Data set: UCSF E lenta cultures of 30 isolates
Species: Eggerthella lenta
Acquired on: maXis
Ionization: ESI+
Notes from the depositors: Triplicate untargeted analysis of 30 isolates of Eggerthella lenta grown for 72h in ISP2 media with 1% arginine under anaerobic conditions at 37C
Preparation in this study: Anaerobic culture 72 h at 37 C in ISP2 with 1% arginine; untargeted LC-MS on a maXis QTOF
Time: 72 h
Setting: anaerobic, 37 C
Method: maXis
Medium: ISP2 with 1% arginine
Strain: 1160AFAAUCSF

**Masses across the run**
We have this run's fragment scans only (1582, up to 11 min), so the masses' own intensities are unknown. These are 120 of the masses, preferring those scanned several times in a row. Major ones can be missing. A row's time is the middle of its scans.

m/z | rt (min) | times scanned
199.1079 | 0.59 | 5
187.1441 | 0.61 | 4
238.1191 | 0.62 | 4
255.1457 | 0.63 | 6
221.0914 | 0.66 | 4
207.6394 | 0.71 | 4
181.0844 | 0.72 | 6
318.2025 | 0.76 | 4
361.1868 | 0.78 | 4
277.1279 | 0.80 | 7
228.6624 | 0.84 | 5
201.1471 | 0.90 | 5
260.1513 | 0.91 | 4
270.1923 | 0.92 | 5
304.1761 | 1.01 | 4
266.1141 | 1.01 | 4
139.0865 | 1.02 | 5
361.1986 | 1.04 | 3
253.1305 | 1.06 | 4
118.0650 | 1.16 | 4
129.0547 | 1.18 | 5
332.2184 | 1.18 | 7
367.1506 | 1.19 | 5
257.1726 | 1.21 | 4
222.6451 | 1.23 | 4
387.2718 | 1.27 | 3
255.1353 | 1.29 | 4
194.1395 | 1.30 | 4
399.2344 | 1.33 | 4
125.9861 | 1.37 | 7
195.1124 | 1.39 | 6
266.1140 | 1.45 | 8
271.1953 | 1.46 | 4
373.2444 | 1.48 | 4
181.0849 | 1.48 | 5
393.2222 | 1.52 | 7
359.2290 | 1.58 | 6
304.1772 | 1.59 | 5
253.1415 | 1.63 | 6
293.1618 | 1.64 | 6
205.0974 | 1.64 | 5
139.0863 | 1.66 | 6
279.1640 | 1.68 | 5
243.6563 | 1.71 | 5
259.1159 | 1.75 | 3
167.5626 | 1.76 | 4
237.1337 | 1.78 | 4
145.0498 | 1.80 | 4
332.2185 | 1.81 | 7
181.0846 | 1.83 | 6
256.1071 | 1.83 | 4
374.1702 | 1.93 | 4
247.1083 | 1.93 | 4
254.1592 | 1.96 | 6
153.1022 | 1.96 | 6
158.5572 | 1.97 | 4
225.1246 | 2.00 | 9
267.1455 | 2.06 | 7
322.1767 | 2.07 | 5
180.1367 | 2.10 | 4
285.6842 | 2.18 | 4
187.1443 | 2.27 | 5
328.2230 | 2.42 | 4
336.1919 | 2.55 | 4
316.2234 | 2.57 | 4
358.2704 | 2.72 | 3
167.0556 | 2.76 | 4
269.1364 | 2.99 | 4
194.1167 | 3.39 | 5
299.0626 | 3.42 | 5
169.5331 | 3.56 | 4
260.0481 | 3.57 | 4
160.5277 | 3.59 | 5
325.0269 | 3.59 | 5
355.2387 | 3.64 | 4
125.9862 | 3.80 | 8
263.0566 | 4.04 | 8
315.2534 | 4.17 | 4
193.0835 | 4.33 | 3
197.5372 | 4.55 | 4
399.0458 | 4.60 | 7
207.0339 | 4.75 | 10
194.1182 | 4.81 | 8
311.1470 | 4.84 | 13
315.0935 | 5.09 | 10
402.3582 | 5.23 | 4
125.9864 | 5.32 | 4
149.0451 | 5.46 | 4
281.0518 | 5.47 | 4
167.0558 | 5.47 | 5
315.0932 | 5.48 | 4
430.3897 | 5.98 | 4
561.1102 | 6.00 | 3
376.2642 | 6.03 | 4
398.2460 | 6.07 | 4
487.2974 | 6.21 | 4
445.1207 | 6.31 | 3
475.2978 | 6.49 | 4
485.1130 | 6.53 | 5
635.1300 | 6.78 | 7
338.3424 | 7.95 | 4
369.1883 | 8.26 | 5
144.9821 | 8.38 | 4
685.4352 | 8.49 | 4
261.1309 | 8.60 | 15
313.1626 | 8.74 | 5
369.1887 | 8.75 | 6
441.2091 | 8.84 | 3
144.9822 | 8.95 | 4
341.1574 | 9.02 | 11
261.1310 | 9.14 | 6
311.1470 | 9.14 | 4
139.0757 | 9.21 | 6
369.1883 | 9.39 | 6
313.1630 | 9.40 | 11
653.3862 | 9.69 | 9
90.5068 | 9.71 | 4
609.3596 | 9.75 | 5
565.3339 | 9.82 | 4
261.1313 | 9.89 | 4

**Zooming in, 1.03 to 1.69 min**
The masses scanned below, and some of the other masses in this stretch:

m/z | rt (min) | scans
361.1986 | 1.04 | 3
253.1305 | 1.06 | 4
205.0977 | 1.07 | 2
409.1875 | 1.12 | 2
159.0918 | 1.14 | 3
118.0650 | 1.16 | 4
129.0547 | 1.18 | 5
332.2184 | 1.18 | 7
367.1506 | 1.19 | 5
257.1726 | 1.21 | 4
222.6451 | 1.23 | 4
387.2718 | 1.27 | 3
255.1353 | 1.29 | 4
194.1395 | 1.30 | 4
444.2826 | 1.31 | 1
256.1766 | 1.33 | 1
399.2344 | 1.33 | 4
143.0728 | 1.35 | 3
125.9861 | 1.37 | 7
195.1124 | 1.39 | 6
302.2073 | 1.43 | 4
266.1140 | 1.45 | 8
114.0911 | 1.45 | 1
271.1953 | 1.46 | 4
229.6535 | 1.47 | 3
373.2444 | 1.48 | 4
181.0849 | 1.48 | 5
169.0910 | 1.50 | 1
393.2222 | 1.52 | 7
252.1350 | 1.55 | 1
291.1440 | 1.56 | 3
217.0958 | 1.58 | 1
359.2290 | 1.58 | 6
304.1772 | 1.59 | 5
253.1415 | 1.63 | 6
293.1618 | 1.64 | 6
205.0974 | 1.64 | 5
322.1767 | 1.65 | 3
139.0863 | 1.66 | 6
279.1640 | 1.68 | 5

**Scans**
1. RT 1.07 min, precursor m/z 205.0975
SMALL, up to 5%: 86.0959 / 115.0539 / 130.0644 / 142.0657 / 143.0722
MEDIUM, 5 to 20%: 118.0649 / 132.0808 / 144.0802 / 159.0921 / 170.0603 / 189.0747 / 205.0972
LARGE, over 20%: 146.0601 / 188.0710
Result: Neutral formula C11H12N2O2 ([M+H]+); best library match Tryptophan, SMILES NC(Cc1c[nH]c2ccccc12)C(=O)O. The spectrum does not separate it from O=C(O)CNCc1c[nH]c2ccccc12.
Peaks: 115.0539 = C9H7+ loss of C2H6N2O2; 118.0649 = C8H8N+ loss of C3H5NO2; 130.0644 = C9H8N+ loss of C2H5NO2; 132.0808 = C9H10N+ loss of C2H3NO2; 142.0657 = C10H8N+ loss of CH5NO2; 144.0802 = C10H10N+ loss of CH3NO2; 146.0601 = C9H8NO+ loss of C2H5NO; 159.0921 = C10H11N2+ loss of CH2O2; 170.0603 = C11H8NO+ loss of H2O + NH3; 188.0710 = C11H10NO2+ loss of NH3; 205.0972 = C11H13N2O2+ precursor

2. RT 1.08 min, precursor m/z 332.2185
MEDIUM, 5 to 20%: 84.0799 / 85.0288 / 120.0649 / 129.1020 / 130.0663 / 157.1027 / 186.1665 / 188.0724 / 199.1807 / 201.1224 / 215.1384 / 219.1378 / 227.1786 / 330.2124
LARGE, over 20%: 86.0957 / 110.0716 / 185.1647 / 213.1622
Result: C15H30N3O5+; most likely C15H29N3O5 as [M+H]+. No structure assigned.
Peaks: 84.0799 = C5H10N+; 85.0288 = C4H5O2+; 86.0957 = C5H12N+; 110.0716 = C5H8N3+; 120.0649 = C4H10NO3+; 129.1020 = C6H13N2O+; 130.0663 = C9H8N+; 185.1647 = C10H21N2O+ loss of C5H9NO4; 199.1807 = C11H23N2O+ loss of C4H7NO4; 215.1384 = C10H19N2O3+ loss of C5H11NO2; 219.1378 = C14H19O2+

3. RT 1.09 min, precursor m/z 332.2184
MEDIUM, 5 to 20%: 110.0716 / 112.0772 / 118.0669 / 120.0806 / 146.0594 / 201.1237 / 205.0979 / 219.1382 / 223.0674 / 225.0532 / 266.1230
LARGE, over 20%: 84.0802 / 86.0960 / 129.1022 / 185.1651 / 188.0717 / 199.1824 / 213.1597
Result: C15H30N3O5+; most likely C15H29N3O5 as [M+H]+. No structure assigned.
Peaks: 84.0802 = C5H10N+; 86.0960 = C5H12N+; 110.0716 = C5H8N3+; 120.0806 = C8H10N+; 129.1022 = C6H13N2O+; 146.0594 = C9H8NO+; 185.1651 = C10H21N2O+ loss of C5H9NO4; 201.1237 = C9H17N2O3+ loss of C6H13NO2; 213.1597 = C11H21N2O2+ loss of C4H9NO3; 219.1382 = C14H19O2+

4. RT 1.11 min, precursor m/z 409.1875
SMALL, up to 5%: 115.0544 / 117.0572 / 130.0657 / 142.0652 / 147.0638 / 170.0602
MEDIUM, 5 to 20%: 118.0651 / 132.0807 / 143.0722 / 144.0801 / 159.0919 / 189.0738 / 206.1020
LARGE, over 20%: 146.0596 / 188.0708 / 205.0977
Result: Appears at about the same time as scan 1, and the two masses fit one molecule, C11H12N2O2, as [M+H]+ there and [2M+H]+ here. The ion is then C22H25N4O4+.
Peaks: 118.0651 = C8H8N+; 132.0807 = C9H10N+; 144.0801 = C10H10N+; 146.0596 = C9H8NO+; 159.0919 = C10H11N2+; 188.0708 = C11H10NO2+; 205.0977 = C11H13N2O2+

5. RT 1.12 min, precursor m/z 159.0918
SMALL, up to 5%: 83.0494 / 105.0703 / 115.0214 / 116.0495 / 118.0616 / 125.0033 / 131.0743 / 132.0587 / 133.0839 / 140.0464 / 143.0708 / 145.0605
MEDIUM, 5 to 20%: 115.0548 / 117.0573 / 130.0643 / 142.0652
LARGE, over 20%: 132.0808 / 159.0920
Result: C10H11N2+; most likely C10H10N2 as [M+H]+. No structure assigned.
Peaks: 105.0703 = C8H9+ loss of C2H2N2; 115.0548 = C9H7+ loss of CH4N2; 116.0495 = C8H6N+ loss of C2H5N; 117.0573 = C8H7N+•; 132.0808 = C9H10N+ loss of HCN; 142.0652 = C10H8N+ loss of NH3; 159.0920 = C10H11N2+ precursor
Ranked candidates for C10H10N2 [M+H]+: 1,2,3,4-tetrahydropyrrolo[2,3-b]indole, c1ccc2c3c([nH]c2c1)NCC3 (0.22); 3-(aziridin-2-yl)-1H-indole, c1ccc2c(C3CN3)c[nH]c2c1 (0.10); 2-(1H-indol-3-yl)ethanimine, N=CCc1c[nH]c2ccccc12 (0.06); none of these (0.62)

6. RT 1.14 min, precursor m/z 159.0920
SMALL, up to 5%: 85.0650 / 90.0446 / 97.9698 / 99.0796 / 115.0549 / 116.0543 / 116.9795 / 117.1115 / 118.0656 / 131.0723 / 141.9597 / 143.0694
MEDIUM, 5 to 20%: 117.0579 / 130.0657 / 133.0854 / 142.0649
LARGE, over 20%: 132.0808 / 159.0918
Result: C10H11N2+; most likely C10H10N2 as [M+H]+. No structure assigned.
Peaks: 115.0549 = C9H7+ loss of CH4N2; 117.0579 = C8H7N+•; 118.0656 = C8H8N+ loss of C2H3N; 130.0657 = C9H8N+ loss of CH3N; 132.0808 = C9H10N+ loss of HCN; 142.0649 = C10H8N+ loss of NH3; 159.0918 = C10H11N2+ precursor
Ranked candidates for C10H10N2 [M+H]+: 1,2,3,4-tetrahydropyrrolo[2,3-b]indole, c1ccc2c3c([nH]c2c1)NCC3 (0.29); 4-(1H-pyridin-4-ylidene)-1H-pyridine, C1=CC(=C2C=CNC=C2)C=CN1 (0.07); 3-(aziridin-2-yl)-1H-indole, c1ccc2c(C3CN3)c[nH]c2c1 (0.05); 1,2,3,4-tetrahydropyrrolo[3,4-b]indole, c1ccc2c3c([nH]c2c1)CNC3 (0.05); 2-(1H-indol-3-yl)ethanimine, N=CCc1c[nH]c2ccccc12 (0.04); none of these (0.50)

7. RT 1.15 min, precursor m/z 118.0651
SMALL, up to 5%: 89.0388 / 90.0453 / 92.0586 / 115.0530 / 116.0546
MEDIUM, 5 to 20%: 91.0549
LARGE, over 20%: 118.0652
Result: Ion formula C8H8N+; adduct and structure open.
Peaks: 89.0388 = C7H5+ loss of CH3N; 91.0549 = C7H7+ loss of HCN; 118.0652 = C8H8N+ precursor

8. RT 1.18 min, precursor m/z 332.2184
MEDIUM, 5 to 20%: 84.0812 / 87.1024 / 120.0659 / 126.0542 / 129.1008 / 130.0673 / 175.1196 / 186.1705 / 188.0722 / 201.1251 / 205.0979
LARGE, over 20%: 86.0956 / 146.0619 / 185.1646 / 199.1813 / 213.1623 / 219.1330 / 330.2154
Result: C15H30N3O5+; most likely C15H29N3O5 as [M+H]+. No structure assigned. Likely class: Polypeptides.
Peaks: 84.0812 = C5H10N+; 86.0956 = C5H12N+; 120.0659 = C4H10NO3+; 126.0542 = C6H8NO2+; 185.1646 = C10H21N2O+ loss of C5H9NO4; 199.1813 = C11H23N2O+ loss of C4H7NO4; 219.1330 = C9H19N2O4+ loss of C6H11NO
Ranked candidates for C15H29N3O5 [M+H]+: Ile-Val-Thr, CCC(C)C(N)C(=O)NC(C(=O)NC(C(=O)O)C(C)O)C(C)C (0.26); Leu-Val-Thr, CC(C)CC(N)C(=O)NC(C(=O)NC(C(=O)O)C(C)O)C(C)C (0.21); none of these (0.53)

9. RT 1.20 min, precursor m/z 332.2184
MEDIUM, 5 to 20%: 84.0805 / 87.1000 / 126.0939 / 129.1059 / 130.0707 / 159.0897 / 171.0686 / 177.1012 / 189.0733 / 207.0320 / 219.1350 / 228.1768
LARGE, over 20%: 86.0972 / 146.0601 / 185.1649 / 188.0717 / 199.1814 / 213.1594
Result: C15H30N3O5+; most likely C15H29N3O5 as [M+H]+. No structure assigned.
Peaks: 84.0805 = C5H10N+; 86.0972 = C5H12N+; 146.0601 = C9H8NO+; 185.1649 = C10H21N2O+ loss of C5H9NO4; 199.1814 = C11H23N2O+ loss of C4H7NO4; 213.1594 = C11H21N2O2+ loss of C4H9NO3; 219.1350 = C9H19N2O4+ loss of C6H11NO

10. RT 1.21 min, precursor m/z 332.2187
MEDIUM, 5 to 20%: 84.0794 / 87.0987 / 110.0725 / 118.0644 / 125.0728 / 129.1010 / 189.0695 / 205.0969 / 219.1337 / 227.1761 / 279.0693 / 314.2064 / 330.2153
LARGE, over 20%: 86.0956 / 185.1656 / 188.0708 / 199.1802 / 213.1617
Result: C15H30N3O5+; most likely C15H29N3O5 as [M+H]+. No structure assigned.
Peaks: 86.0956 = C5H12N+; 118.0644 = C8H8N+; 185.1656 = C10H21N2O+ loss of C5H9NO4; 199.1802 = C11H23N2O+ loss of C4H7NO4; 219.1337 = C9H19N2O4+ loss of C6H11NO; 227.1761 = C12H23N2O2+ loss of C3H7NO3; 314.2064 = C15H28N3O4+ loss of H2O

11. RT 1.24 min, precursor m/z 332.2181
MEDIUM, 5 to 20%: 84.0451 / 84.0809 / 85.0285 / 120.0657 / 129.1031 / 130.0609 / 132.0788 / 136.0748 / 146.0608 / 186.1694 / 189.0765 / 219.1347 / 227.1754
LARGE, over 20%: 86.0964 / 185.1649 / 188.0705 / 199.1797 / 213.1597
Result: C15H30N3O5+; most likely C15H29N3O5 as [M+H]+. No structure assigned.
Peaks: 84.0451 = C4H6NO+; 84.0809 = C5H10N+; 85.0285 = C4H5O2+; 86.0964 = C5H12N+; 120.0657 = C4H10NO3+; 129.1031 = C6H13N2O+; 130.0609 = C4H8N3O2+; 146.0608 = C9H8NO+; 185.1649 = C10H21N2O+ loss of C5H9NO4; 199.1797 = C11H23N2O+ loss of C4H7NO4; 213.1597 = C11H21N2O2+ loss of C4H9NO3; 219.1347 = C9H19N2O4+ loss of C6H11NO; 227.1754 = C12H23N2O2+ loss of C3H7NO3

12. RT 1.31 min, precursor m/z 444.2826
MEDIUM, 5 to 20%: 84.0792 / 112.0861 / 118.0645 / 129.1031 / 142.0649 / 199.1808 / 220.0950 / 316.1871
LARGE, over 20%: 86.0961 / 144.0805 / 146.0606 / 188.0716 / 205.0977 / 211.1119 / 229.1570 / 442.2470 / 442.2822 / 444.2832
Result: C20H38N5O6+; most likely C20H37N5O6 as [M+H]+. No structure assigned. This scan alone may not settle the call.
Peaks: 86.0961 = C5H12N+; 112.0861 = C5H10N3+; 118.0645 = C8H8N+; 129.1031 = C6H13N2O+; 142.0649 = C10H8N+; 144.0805 = C10H10N+; 146.0606 = C9H8NO+; 188.0716 = C11H10NO2+; 199.1808 = C11H23N2O+; 205.0977 = C11H13N2O2+; 211.1119 = C15H15O+; 229.1570 = C14H19N3+•; 316.1871 = C14H26N3O5+ loss of C6H12N2O; 444.2832 = C20H38N5O6+ precursor

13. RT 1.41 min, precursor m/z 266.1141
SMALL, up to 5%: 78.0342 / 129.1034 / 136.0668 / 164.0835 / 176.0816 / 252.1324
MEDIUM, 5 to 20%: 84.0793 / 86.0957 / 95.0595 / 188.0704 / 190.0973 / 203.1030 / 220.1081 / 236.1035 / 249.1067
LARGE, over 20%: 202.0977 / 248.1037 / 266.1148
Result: C12H16N3O4+; most likely C12H15N3O4 as [M+H]+. No structure assigned.
Peaks: 78.0342 = C5H4N+ loss of C7H12N2O4; 86.0957 = C5H12N+ loss of C7H4N2O4; 129.1034 = C6H13N2O+ loss of C6H3NO3; 176.0816 = C9H10N3O+ loss of C3H6O3; 188.0704 = C11H10NO2+ loss of CH6N2O2; 190.0973 = C10H12N3O+ loss of C2H4O3; 202.0977 = C11H12N3O+ loss of CH2O2 + H2O; 220.1081 = C11H14N3O2+ loss of CH2O2; 236.1035 = C11H14N3O3+ loss of CH2O; 248.1037 = C12H14N3O3+ loss of H2O; 266.1148 = C12H16N3O4+ precursor

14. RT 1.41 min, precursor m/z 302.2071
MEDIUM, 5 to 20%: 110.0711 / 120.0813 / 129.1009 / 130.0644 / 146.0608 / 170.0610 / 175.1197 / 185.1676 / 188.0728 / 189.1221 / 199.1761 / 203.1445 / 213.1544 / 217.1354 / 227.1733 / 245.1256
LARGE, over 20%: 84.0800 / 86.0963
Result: Ion formula probably C14H28N3O4+.
Peaks: 84.0800 = C5H10N+; 86.0963 = C5H12N+; 110.0711 = C5H8N3+ loss of C9H20O4; 120.0813 = C8H10N+; 130.0644 = C9H8N+; 146.0608 = C9H8NO+
Ranked candidates for C14H27N3O4 [M+H]+: Leu-Gly-Ile, CCC(C)C(NC(=O)CNC(=O)C(N)CC(C)C)C(=O)O (0.14); Ile-Gly-Ile, CCC(C)C(N)C(=O)NCC(=O)NC(C(=O)O)C(C)CC (0.10); Leu-Ile-Gly, CCC(C)C(NC(=O)C(N)CC(C)C)C(=O)NCC(=O)O (0.08); Leu-Val-Ala, CC(C)CC(N)C(=O)NC(C(=O)NC(C)C(=O)O)C(C)C (0.07); none of these (0.61)

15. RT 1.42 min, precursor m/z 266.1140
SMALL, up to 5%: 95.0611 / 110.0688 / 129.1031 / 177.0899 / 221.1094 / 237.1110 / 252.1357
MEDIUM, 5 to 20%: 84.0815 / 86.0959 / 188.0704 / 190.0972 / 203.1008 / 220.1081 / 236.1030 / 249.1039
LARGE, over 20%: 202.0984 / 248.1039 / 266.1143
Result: C12H16N3O4+; most likely C12H15N3O4 as [M+H]+. No structure assigned.
Peaks: 84.0815 = C5H10N+ loss of C7H6N2O4; 86.0959 = C5H12N+ loss of C7H4N2O4; 95.0611 = C5H7N2+ loss of C7H9NO4; 129.1031 = C6H13N2O+ loss of C6H3NO3; 188.0704 = C11H10NO2+ loss of CH6N2O2; 190.0972 = C10H12N3O+ loss of C2H4O3; 202.0984 = C11H12N3O+ loss of CH2O2 + H2O; 220.1081 = C11H14N3O2+ loss of CH2O2; 236.1030 = C11H14N3O3+ loss of CH2O; 248.1039 = C12H14N3O3+ loss of H2O; 266.1143 = C12H16N3O4+ precursor

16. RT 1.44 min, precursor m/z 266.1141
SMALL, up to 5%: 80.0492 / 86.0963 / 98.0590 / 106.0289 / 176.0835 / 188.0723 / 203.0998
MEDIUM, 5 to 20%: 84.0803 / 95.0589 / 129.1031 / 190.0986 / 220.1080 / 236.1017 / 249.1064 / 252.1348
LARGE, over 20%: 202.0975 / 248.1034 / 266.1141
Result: C12H16N3O4+; most likely C12H15N3O4 as [M+H]+. No structure assigned.
Peaks: 80.0492 = C5H6N+ loss of C7H10N2O4; 84.0803 = C5H10N+ loss of C7H6N2O4; 86.0963 = C5H12N+ loss of C7H4N2O4; 106.0289 = C6H4NO+ loss of C6H12N2O3; 129.1031 = C6H13N2O+ loss of C6H3NO3; 190.0986 = C10H12N3O+ loss of C2H4O3; 202.0975 = C11H12N3O+ loss of CH2O2 + H2O; 220.1080 = C11H14N3O2+ loss of CH2O2; 248.1034 = C12H14N3O3+ loss of H2O; 266.1141 = C12H16N3O4+ precursor

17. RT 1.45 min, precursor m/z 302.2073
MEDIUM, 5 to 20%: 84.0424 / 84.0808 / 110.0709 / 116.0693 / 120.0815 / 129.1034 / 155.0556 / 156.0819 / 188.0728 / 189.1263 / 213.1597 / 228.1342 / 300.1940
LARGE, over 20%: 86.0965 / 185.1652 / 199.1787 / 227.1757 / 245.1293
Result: C14H28N3O4+; most likely C14H27N3O4 as [M+H]+. No structure assigned.
Peaks: 84.0808 = C5H10N+; 86.0965 = C5H12N+; 110.0709 = C5H8N3+ loss of C9H20O4; 120.0815 = C8H10N+; 129.1034 = C6H13N2O+ loss of C8H15NO3; 156.0819 = C11H10N+; 185.1652 = C10H21N2O+ loss of C4H7NO3; 189.1263 = C11H15N3+•; 213.1597 = C11H21N2O2+ loss of C3H7NO2; 227.1757 = C12H23N2O2+ loss of C2H5NO2; 228.1342 = C10H18N3O3+ loss of C4H10O

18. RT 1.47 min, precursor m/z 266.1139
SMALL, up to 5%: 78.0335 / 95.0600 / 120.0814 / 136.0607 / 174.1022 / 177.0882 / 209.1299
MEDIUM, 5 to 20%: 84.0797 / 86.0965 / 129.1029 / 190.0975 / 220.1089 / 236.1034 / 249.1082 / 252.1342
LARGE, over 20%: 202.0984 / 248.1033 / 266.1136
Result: C12H16N3O4+; most likely C12H15N3O4 as [M+H]+. No structure assigned.
Peaks: 78.0335 = C5H4N+ loss of C7H12N2O4; 86.0965 = C5H12N+ loss of C7H4N2O4; 95.0600 = C5H7N2+ loss of C7H9NO4; 120.0814 = C8H10N+ loss of C4H6N2O4; 129.1029 = C6H13N2O+ loss of C6H3NO3; 136.0607 = C4H10NO4+ loss of C8H6N2; 174.1022 = C10H12N3+ loss of C2H4O4; 177.0882 = C6H13N2O4+ loss of C6H3N; 190.0975 = C10H12N3O+ loss of C2H4O3; 202.0984 = C11H12N3O+ loss of CH2O2 + H2O; 220.1089 = C11H14N3O2+ loss of CH2O2; 236.1034 = C11H14N3O3+ loss of CH2O; 248.1033 = C12H14N3O3+ loss of H2O; 266.1136 = C12H16N3O4+ precursor

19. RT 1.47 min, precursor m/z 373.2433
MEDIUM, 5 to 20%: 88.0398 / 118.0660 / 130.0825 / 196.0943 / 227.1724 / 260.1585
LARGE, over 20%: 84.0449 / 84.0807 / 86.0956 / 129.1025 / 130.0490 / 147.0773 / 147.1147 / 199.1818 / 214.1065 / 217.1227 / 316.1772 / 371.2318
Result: C17H33N4O5+; most likely C17H32N4O5 as [M+H]+. No structure assigned.
Peaks: 84.0449 = C4H6NO+; 84.0807 = C5H10N+; 86.0956 = C5H12N+; 88.0398 = C3H6NO2+; 118.0660 = C8H8N+; 129.1025 = C6H13N2O+; 147.0773 = C5H11N2O3+; 196.0943 = C5H14N3O5+ loss of C12H19N; 199.1818 = C11H23N2O+ loss of C6H10N2O4; 217.1227 = C14H17O2+

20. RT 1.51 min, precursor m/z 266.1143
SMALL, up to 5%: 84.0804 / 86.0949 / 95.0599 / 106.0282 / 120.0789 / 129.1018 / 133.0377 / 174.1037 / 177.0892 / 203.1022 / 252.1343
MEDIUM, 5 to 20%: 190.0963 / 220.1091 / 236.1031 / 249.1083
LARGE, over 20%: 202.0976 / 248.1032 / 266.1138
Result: C12H16N3O4+; most likely C12H15N3O4 as [M+H]+. No structure assigned.
Peaks: 84.0804 = C5H10N+ loss of C7H6N2O4; 95.0599 = C5H7N2+ loss of C7H9NO4; 106.0282 = C6H4NO+ loss of C6H12N2O3; 129.1018 = C6H13N2O+ loss of C6H3NO3; 174.1037 = C10H12N3+ loss of C2H4O4; 202.0976 = C11H12N3O+ loss of CH2O2 + H2O; 220.1091 = C11H14N3O2+ loss of CH2O2; 236.1031 = C11H14N3O3+ loss of CH2O; 248.1032 = C12H14N3O3+ loss of H2O; 266.1138 = C12H16N3O4+ precursor

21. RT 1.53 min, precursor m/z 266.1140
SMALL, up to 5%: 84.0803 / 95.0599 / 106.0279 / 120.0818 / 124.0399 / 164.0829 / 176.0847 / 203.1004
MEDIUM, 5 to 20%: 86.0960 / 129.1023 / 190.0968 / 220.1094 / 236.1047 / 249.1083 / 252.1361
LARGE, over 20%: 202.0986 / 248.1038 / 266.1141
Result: C12H16N3O4+; most likely C12H15N3O4 as [M+H]+. No structure assigned.
Peaks: 84.0803 = C5H10N+ loss of C7H6N2O4; 86.0960 = C5H12N+ loss of C7H4N2O4; 95.0599 = C5H7N2+ loss of C7H9NO4; 120.0818 = C8H10N+ loss of C4H6N2O4; 124.0399 = C6H6NO2+ loss of C6H10N2O2; 129.1023 = C6H13N2O+ loss of C6H3NO3; 164.0829 = C8H10N3O+ loss of C4H6O3; 190.0968 = C10H12N3O+ loss of C2H4O3; 202.0986 = C11H12N3O+ loss of CH2O2 + H2O; 220.1094 = C11H14N3O2+ loss of CH2O2; 236.1047 = C11H14N3O3+ loss of CH2O; 248.1038 = C12H14N3O3+ loss of H2O; 266.1141 = C12H16N3O4+ precursor

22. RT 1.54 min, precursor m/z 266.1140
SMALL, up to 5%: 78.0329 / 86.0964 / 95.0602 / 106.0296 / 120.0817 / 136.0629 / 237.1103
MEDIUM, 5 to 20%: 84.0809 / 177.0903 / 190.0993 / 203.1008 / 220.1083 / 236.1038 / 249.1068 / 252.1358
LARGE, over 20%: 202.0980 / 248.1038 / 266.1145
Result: C12H16N3O4+; most likely C12H15N3O4 as [M+H]+. No structure assigned.
Peaks: 84.0809 = C5H10N+ loss of C7H6N2O4; 86.0964 = C5H12N+ loss of C7H4N2O4; 95.0602 = C5H7N2+ loss of C7H9NO4; 106.0296 = C6H4NO+ loss of C6H12N2O3; 120.0817 = C8H10N+ loss of C4H6N2O4; 202.0980 = C11H12N3O+ loss of CH2O2 + H2O; 220.1083 = C11H14N3O2+ loss of CH2O2; 236.1038 = C11H14N3O3+ loss of CH2O; 248.1038 = C12H14N3O3+ loss of H2O; 266.1145 = C12H16N3O4+ precursor

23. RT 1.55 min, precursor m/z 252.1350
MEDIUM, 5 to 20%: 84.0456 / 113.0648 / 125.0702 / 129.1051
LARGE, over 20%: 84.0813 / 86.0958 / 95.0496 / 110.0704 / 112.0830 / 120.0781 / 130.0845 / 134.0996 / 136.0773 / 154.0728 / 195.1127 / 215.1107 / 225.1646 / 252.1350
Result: Small ions: 95.0496 C6H7O+, 86.0958 C5H12N+, 84.0813 C5H10N+, 84.0456 C4H6NO+.

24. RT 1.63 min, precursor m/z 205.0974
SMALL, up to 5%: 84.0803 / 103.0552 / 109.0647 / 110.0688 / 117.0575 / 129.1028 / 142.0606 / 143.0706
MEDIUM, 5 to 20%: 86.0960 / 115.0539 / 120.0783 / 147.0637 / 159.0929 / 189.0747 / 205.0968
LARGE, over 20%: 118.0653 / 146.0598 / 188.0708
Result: Level 3: C11H12N2O2 | [M+H]+ | Tryptophan or isomer | NC(Cc1c[nH]c2ccccc12)C(=O)O Alternative with the same formula: O=C(O)CNCc1c[nH]c2ccccc12.
Peaks: 115.0539 = C9H7+ loss of C2H6N2O2; 118.0653 = C8H8N+ loss of C3H5NO2; 146.0598 = C9H8NO+ loss of C2H5NO; 159.0929 = C10H11N2+ loss of CH2O2; 188.0708 = C11H10NO2+ loss of NH3; 205.0968 = C11H13N2O2+ precursor

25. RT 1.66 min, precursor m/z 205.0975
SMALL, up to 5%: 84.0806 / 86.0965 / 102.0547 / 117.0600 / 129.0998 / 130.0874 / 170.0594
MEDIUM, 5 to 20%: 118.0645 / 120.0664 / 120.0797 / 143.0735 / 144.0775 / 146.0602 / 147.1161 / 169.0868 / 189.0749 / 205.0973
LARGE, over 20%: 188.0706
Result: C11H13N2O2+; most likely C11H12N2O2 as [M+H]+. No structure assigned.
Peaks: 84.0806 = C5H10N+ loss of C6H3NO2; 118.0645 = C8H8N+ loss of C3H5NO2; 146.0602 = C9H8NO+ loss of C2H5NO; 188.0706 = C11H10NO2+ loss of NH3; 205.0973 = C11H13N2O2+ precursor

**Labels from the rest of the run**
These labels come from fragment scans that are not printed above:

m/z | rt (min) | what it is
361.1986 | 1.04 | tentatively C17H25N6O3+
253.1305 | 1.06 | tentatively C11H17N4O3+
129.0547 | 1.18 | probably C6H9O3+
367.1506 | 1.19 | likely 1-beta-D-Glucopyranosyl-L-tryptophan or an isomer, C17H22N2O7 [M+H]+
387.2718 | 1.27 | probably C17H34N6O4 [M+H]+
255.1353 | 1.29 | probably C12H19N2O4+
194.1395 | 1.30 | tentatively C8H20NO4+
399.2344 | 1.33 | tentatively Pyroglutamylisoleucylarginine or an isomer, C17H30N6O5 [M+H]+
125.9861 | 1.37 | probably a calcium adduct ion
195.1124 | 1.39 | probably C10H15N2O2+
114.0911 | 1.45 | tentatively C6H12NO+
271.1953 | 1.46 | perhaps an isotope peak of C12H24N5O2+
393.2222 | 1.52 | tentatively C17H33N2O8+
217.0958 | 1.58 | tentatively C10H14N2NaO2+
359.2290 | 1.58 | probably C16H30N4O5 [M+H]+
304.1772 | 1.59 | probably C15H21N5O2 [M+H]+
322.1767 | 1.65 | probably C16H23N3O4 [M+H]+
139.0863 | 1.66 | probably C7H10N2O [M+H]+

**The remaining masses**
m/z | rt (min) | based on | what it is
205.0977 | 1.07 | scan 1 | putatively Tryptophan or an isomer, C11H12N2O2 [M+H]+
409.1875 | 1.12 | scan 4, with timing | probably [2M+H]+ of the molecule that gives 205.0977 (putatively Tryptophan or an isomer)
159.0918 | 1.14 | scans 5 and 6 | probably C10H10N2 [M+H]+
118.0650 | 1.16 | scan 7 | C8H8N+
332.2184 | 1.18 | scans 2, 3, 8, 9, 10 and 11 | probably C15H29N3O5 [M+H]+
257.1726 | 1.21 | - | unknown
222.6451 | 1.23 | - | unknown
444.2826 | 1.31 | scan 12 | probably C20H37N5O6 [M+H]+
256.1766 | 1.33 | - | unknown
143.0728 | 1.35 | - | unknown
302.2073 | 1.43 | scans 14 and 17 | probably C14H27N3O4 [M+H]+
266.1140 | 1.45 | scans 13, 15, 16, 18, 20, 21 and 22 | probably C12H15N3O4 [M+H]+
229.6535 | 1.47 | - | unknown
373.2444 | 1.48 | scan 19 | probably C17H32N4O5 [M+H]+
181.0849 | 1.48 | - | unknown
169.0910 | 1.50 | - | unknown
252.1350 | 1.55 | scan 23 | unknown
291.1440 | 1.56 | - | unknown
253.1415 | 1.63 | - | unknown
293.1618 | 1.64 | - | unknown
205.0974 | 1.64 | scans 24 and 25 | tentatively Tryptophan or an isomer, C11H12N2O2 [M+H]+
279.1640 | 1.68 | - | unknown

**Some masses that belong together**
- At 1.07 min, 2 masses probably come from one molecule, putatively Tryptophan or an isomer (C11H12N2O2): 205.0977 [M+H]+ and 409.1875 [2M+H]+.